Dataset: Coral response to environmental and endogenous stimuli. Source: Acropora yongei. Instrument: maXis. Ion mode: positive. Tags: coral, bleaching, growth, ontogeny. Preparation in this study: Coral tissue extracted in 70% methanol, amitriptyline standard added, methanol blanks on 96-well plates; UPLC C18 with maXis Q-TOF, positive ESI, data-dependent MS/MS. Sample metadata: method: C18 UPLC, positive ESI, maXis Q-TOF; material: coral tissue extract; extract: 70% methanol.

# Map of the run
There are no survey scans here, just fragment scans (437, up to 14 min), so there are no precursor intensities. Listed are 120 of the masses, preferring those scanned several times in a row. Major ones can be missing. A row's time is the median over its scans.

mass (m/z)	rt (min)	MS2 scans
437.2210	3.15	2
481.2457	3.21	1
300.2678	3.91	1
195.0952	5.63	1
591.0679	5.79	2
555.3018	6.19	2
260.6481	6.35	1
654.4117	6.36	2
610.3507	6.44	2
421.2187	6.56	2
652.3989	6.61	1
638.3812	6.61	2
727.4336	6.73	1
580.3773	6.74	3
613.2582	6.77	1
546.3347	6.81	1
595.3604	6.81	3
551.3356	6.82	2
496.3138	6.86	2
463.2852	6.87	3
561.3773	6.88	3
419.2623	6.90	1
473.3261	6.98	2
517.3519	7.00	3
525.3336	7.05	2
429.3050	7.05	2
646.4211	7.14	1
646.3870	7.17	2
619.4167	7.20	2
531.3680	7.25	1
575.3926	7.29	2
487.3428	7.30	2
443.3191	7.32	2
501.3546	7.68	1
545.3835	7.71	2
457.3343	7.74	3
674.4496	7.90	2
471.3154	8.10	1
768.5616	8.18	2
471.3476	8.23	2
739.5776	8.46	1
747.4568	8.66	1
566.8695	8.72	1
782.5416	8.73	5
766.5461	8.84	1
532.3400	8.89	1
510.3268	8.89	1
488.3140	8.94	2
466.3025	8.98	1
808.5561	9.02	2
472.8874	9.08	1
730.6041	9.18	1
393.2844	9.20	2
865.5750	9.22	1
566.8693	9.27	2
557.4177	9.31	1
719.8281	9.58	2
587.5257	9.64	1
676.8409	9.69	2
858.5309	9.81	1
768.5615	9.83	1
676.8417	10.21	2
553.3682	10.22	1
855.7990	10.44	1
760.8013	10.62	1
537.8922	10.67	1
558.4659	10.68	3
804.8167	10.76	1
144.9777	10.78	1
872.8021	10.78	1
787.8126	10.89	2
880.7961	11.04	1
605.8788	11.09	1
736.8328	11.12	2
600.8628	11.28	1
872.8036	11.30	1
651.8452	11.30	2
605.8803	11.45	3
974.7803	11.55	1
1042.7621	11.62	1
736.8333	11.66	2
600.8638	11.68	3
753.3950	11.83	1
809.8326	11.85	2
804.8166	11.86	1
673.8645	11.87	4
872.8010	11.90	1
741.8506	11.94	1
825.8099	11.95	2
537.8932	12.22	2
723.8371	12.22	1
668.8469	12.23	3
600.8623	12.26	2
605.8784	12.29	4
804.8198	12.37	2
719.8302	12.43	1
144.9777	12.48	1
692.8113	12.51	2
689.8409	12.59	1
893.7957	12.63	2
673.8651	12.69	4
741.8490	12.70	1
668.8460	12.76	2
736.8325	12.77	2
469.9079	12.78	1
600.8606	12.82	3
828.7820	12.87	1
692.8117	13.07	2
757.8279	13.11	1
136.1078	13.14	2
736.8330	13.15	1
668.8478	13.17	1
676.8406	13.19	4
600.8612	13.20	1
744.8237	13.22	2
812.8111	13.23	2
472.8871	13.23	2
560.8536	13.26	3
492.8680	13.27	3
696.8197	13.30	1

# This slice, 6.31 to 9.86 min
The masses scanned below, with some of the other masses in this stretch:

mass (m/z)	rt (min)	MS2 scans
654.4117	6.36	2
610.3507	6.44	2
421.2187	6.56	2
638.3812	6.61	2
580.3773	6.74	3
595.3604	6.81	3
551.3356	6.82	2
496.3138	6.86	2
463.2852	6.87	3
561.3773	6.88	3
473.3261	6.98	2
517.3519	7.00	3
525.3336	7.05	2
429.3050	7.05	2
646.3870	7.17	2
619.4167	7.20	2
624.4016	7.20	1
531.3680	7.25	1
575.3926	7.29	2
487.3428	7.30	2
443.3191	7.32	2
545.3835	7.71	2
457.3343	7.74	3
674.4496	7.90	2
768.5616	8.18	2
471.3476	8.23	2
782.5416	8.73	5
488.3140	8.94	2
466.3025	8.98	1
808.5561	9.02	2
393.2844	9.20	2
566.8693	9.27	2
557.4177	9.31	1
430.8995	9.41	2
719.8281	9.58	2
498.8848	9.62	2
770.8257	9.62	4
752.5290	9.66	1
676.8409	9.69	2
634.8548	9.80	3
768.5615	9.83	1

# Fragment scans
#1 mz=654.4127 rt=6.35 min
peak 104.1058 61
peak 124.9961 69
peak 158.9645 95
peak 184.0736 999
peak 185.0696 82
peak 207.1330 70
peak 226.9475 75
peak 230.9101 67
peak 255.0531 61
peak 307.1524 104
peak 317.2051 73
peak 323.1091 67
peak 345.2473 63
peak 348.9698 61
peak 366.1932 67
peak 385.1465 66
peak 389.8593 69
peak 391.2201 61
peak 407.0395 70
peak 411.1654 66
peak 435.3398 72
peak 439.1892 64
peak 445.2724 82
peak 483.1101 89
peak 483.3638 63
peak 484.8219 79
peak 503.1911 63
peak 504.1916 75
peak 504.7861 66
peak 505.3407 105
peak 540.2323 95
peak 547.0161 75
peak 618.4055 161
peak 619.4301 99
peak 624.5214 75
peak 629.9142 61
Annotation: Tentative composition C35H61NO8P+.
Assigned peaks: 104.1058 C5H14NO+; 307.1524 C17H23O5+; 439.1892 C22H32O7P+; 445.2724 C23H42O6P+; 505.3407 C30H50O4P+

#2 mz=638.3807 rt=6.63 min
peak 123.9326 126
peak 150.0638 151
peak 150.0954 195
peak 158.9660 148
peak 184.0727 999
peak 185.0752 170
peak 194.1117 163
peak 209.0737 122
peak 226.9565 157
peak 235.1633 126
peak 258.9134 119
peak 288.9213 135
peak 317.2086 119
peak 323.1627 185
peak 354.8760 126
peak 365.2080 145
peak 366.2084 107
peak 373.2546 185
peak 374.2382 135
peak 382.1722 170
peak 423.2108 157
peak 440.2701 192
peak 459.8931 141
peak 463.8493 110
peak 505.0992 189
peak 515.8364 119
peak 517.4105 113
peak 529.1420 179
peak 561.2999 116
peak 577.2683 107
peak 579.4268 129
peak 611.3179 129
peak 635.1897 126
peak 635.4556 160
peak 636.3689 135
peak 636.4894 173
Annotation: Tentative composition C34H57NO8P+.

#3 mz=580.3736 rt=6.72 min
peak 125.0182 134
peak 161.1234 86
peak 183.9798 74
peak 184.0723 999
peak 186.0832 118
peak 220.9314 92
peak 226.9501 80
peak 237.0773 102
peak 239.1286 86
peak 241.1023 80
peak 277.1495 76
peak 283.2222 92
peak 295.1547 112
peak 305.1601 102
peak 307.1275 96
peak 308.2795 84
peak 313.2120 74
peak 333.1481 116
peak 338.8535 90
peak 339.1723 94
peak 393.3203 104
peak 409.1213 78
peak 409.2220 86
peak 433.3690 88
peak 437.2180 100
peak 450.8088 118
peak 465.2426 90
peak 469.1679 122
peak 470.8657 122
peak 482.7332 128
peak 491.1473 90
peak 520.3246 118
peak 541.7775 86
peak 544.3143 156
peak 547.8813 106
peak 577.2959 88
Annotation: Tentative composition C32H55NO6P+. This scan alone may not settle the call.

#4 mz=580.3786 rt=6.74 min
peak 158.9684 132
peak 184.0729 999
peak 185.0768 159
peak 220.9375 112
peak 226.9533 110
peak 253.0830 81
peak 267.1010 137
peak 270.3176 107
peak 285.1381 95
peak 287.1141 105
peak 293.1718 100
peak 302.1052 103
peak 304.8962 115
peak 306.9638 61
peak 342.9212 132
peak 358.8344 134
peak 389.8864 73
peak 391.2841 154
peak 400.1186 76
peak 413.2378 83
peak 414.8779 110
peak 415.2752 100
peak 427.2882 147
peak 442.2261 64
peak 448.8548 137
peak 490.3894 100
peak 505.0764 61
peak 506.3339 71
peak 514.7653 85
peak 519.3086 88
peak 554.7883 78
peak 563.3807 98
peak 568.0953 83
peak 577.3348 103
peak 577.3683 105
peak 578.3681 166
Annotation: Tentative composition C32H55NO6P+. This scan alone may not settle the call.

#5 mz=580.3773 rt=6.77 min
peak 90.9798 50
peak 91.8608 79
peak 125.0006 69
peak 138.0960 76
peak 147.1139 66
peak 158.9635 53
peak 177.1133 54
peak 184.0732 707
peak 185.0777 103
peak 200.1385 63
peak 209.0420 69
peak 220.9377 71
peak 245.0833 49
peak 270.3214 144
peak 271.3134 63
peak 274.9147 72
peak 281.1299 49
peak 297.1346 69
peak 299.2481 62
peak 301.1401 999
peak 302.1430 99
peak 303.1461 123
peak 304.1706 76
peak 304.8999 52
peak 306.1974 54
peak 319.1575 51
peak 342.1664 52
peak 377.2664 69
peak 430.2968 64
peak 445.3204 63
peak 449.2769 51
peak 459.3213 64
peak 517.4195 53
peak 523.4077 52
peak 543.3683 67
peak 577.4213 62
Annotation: Tentative composition C32H55NO6P+. This scan alone may not settle the call. Much of the strong signal is not assigned to this ion.

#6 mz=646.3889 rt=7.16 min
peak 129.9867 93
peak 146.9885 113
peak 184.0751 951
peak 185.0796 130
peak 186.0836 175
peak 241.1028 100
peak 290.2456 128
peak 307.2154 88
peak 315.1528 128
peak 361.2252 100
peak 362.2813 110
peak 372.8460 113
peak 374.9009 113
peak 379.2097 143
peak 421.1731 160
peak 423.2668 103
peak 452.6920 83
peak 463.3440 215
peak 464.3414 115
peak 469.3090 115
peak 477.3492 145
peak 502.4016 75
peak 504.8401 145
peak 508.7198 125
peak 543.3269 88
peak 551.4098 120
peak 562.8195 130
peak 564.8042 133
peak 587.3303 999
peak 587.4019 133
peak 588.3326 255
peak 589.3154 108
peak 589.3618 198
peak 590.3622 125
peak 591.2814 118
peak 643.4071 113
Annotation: Tentative composition C34H58NNaO7P+. This ion alone may not settle the call. Confidence 0.63.
Assigned peaks: 551.4098 C34H56NaO4+ loss of H2NO3P

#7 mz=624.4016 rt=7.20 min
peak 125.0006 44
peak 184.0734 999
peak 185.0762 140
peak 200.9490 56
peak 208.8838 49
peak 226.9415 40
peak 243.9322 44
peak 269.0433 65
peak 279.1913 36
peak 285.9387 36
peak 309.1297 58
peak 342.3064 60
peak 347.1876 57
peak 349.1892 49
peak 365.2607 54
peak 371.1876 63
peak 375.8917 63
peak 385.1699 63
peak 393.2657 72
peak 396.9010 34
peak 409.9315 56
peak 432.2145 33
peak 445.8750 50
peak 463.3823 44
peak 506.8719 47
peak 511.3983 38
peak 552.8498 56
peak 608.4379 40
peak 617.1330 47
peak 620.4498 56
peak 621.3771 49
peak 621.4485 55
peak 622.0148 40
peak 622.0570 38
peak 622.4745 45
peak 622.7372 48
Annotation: A weak lead: LPC 26:6, C34H58NO7P, [M+H]+. Confidence 0.62.
Assigned peaks: 125.0006 C2H6O4P+; 184.0734 C5H15NO4P+; 463.3823 C29H51O4+

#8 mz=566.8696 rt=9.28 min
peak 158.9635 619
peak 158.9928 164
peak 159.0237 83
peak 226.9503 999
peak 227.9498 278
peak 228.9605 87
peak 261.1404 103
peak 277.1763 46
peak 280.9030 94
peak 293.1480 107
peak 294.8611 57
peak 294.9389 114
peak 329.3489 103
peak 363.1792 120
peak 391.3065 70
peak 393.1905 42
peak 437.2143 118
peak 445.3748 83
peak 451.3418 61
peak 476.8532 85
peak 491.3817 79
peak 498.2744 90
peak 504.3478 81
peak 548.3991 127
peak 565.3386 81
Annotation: Likely inorganic or metal-containing ion. This scan alone may not settle the call. Confidence 0.64.

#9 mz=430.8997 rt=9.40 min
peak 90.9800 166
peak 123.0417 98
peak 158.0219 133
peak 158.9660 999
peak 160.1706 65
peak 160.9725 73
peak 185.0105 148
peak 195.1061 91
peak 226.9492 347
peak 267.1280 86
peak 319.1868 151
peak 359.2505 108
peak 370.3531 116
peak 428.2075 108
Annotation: Likely inorganic or metal-containing ion. Confidence 0.80.

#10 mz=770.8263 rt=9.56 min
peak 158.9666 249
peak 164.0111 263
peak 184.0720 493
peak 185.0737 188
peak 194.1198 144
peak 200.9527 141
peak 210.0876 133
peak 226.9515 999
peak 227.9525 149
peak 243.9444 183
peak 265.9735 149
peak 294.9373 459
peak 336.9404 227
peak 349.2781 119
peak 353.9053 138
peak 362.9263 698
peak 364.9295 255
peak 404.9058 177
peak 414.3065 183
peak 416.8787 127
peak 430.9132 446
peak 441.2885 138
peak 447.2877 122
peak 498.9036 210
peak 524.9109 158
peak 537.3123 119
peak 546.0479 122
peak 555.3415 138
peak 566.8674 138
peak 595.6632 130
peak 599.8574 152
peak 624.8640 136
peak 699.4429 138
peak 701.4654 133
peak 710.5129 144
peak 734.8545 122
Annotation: Reads as salt cluster ion (C8H13O23S2Na10+). This scan alone may not settle the call. Confidence 0.80.

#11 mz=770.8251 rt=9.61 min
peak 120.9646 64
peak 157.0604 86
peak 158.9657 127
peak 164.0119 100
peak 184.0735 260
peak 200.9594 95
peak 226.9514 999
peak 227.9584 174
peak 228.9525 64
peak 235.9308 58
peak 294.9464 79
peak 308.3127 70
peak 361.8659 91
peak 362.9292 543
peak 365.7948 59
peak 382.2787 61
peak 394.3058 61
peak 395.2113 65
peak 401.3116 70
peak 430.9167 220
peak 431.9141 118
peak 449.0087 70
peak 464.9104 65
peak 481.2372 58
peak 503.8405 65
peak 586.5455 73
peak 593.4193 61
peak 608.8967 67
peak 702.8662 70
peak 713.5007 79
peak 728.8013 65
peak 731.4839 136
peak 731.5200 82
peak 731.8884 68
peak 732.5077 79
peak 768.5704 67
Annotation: Reads as salt cluster ion (C8H13O23S2Na10+). This scan alone may not settle the call. Confidence 0.81.

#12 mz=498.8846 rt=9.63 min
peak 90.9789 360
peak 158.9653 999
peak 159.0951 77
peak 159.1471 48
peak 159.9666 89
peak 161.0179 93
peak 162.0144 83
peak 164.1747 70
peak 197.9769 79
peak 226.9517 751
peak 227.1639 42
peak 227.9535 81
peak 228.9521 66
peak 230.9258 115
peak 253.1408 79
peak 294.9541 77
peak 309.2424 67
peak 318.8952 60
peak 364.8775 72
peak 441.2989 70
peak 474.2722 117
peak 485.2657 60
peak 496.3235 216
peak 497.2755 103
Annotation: Likely inorganic or metal-containing ion. This scan alone may not settle the call. Confidence 0.64.

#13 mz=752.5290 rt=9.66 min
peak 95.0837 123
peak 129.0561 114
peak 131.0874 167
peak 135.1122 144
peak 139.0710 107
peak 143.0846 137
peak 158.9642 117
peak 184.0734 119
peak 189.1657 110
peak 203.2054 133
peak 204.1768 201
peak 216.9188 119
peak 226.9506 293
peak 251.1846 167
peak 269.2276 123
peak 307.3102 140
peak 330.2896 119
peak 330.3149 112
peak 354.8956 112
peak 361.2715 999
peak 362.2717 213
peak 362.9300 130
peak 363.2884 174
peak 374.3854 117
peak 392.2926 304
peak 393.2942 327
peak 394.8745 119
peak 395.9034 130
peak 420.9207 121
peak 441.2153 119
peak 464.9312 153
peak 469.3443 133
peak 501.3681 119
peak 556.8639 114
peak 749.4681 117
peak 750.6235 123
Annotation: Tentative composition C42H75NO8P+. Confidence 0.58.
Assigned peaks: 95.0837 C7H11+; 129.0561 C6H9O3+; 143.0846 C11H11+; 184.0734 C5H15NO4P+; 189.1657 C14H21+; 204.1768 C14H22N+; 251.1846 C12H27O5+; 269.2276 C20H29+; 330.3149 C23H40N+; 361.2715 C23H37O3+; 362.2717 C22H36NO3+; 363.2884 C23H39O3+; 469.3443 C27H50O4P+; 501.3681 C28H54O5P+

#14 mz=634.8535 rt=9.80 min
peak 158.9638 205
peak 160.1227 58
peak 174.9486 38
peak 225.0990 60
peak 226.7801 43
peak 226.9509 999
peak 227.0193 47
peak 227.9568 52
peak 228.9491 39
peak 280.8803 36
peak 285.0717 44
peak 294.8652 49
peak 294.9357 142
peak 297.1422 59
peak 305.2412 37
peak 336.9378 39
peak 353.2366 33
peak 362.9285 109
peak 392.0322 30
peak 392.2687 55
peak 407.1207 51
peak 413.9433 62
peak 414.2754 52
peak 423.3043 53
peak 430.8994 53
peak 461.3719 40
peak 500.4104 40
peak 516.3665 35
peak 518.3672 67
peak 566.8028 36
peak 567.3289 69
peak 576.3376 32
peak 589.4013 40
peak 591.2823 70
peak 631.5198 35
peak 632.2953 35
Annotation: Likely inorganic or metal-containing ion. This scan alone may not settle the call. Confidence 0.69.

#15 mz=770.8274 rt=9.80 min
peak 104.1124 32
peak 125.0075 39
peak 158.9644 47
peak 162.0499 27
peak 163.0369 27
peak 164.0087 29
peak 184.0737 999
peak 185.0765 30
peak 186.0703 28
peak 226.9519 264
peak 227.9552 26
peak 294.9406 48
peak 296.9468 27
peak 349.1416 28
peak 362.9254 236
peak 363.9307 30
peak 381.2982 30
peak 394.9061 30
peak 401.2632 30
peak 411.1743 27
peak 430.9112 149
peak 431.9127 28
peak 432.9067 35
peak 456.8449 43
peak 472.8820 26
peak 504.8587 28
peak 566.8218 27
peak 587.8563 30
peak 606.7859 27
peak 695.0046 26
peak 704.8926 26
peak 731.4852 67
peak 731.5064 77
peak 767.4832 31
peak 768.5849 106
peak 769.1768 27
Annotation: Reads as salt cluster ion (C8H13O23S2Na10+). This scan alone may not settle the call. Confidence 0.79.

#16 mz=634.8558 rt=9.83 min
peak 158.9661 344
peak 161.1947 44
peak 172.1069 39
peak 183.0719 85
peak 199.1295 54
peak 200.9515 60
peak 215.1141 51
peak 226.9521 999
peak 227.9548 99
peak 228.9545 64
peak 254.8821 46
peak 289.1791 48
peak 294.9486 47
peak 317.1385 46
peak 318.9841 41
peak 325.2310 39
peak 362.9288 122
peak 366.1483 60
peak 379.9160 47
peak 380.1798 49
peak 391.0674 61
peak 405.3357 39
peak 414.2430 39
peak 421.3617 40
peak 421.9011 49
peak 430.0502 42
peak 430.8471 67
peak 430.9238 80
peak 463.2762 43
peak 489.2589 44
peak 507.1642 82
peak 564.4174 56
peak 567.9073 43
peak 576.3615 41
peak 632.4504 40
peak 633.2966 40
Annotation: Likely inorganic or metal-containing ion. This scan alone may not settle the call. Confidence 0.77.

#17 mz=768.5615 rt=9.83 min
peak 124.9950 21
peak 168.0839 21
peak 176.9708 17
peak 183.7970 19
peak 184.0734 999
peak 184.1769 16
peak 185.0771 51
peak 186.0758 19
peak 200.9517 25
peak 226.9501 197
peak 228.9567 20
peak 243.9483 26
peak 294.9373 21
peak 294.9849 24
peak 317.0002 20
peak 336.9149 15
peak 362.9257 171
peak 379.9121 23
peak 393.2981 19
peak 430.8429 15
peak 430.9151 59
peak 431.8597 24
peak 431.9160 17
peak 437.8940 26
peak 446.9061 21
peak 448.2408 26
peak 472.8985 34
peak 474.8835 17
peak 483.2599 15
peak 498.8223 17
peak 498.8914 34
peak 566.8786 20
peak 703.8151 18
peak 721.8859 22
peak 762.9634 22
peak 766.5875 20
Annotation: Likely formula C43H78NO8P ([M+H]+, ion C43H79NO8P+). Confidence 0.75.

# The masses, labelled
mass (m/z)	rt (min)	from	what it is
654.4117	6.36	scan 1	tentatively C35H61NO8P+
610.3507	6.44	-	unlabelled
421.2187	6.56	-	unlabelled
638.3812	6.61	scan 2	tentatively C34H57NO8P+
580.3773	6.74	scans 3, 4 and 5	tentatively C32H55NO6P+
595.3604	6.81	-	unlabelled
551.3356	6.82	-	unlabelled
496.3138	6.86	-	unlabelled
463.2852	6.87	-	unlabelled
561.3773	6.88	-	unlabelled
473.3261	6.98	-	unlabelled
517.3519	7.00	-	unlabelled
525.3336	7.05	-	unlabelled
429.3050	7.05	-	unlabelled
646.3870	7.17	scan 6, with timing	probably [M+Na]+ of the molecule that gives 624.4016 (tentatively LPC 26:6)
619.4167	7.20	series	likely an ethoxylated polymer, in a series with steps of C2H4O
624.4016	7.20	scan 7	tentatively LPC 26:6, C34H58NO7P [M+H]+
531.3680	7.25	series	likely an ethoxylated polymer, in a series with steps of C2H4O
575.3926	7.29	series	likely an ethoxylated polymer, in a series with steps of C2H4O
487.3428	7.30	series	likely an ethoxylated polymer, in a series with steps of C2H4O
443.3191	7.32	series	likely an ethoxylated polymer, in a series with steps of C2H4O
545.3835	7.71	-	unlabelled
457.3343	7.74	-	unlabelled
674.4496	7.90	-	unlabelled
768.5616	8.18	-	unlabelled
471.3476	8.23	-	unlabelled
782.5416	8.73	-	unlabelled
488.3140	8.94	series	likely an ethoxylated polymer, in a series with steps of C2H4O
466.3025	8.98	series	likely an ethoxylated polymer, in a series with steps of C2H4O
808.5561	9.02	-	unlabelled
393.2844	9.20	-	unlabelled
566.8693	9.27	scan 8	probably an inorganic or metal-containing ion
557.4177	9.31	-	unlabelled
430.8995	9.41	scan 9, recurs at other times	probably an inorganic or metal-containing ion (perhaps background, or a peak's tail)
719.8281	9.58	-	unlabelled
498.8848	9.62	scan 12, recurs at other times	probably an inorganic or metal-containing ion (perhaps background, or a peak's tail)
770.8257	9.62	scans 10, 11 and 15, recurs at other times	probably a salt cluster ion (perhaps background, or a peak's tail)
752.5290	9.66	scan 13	tentatively C42H75NO8P+
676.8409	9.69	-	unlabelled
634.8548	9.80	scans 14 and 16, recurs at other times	probably an inorganic or metal-containing ion (perhaps background, or a peak's tail)
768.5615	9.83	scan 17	probably C43H78NO8P [M+H]+

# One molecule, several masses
- At 7.20 min, 2 masses probably come from one molecule, tentatively LPC 26:6 (C34H58NO7P): 624.4016 [M+H]+ and 646.3870 [M+Na]+.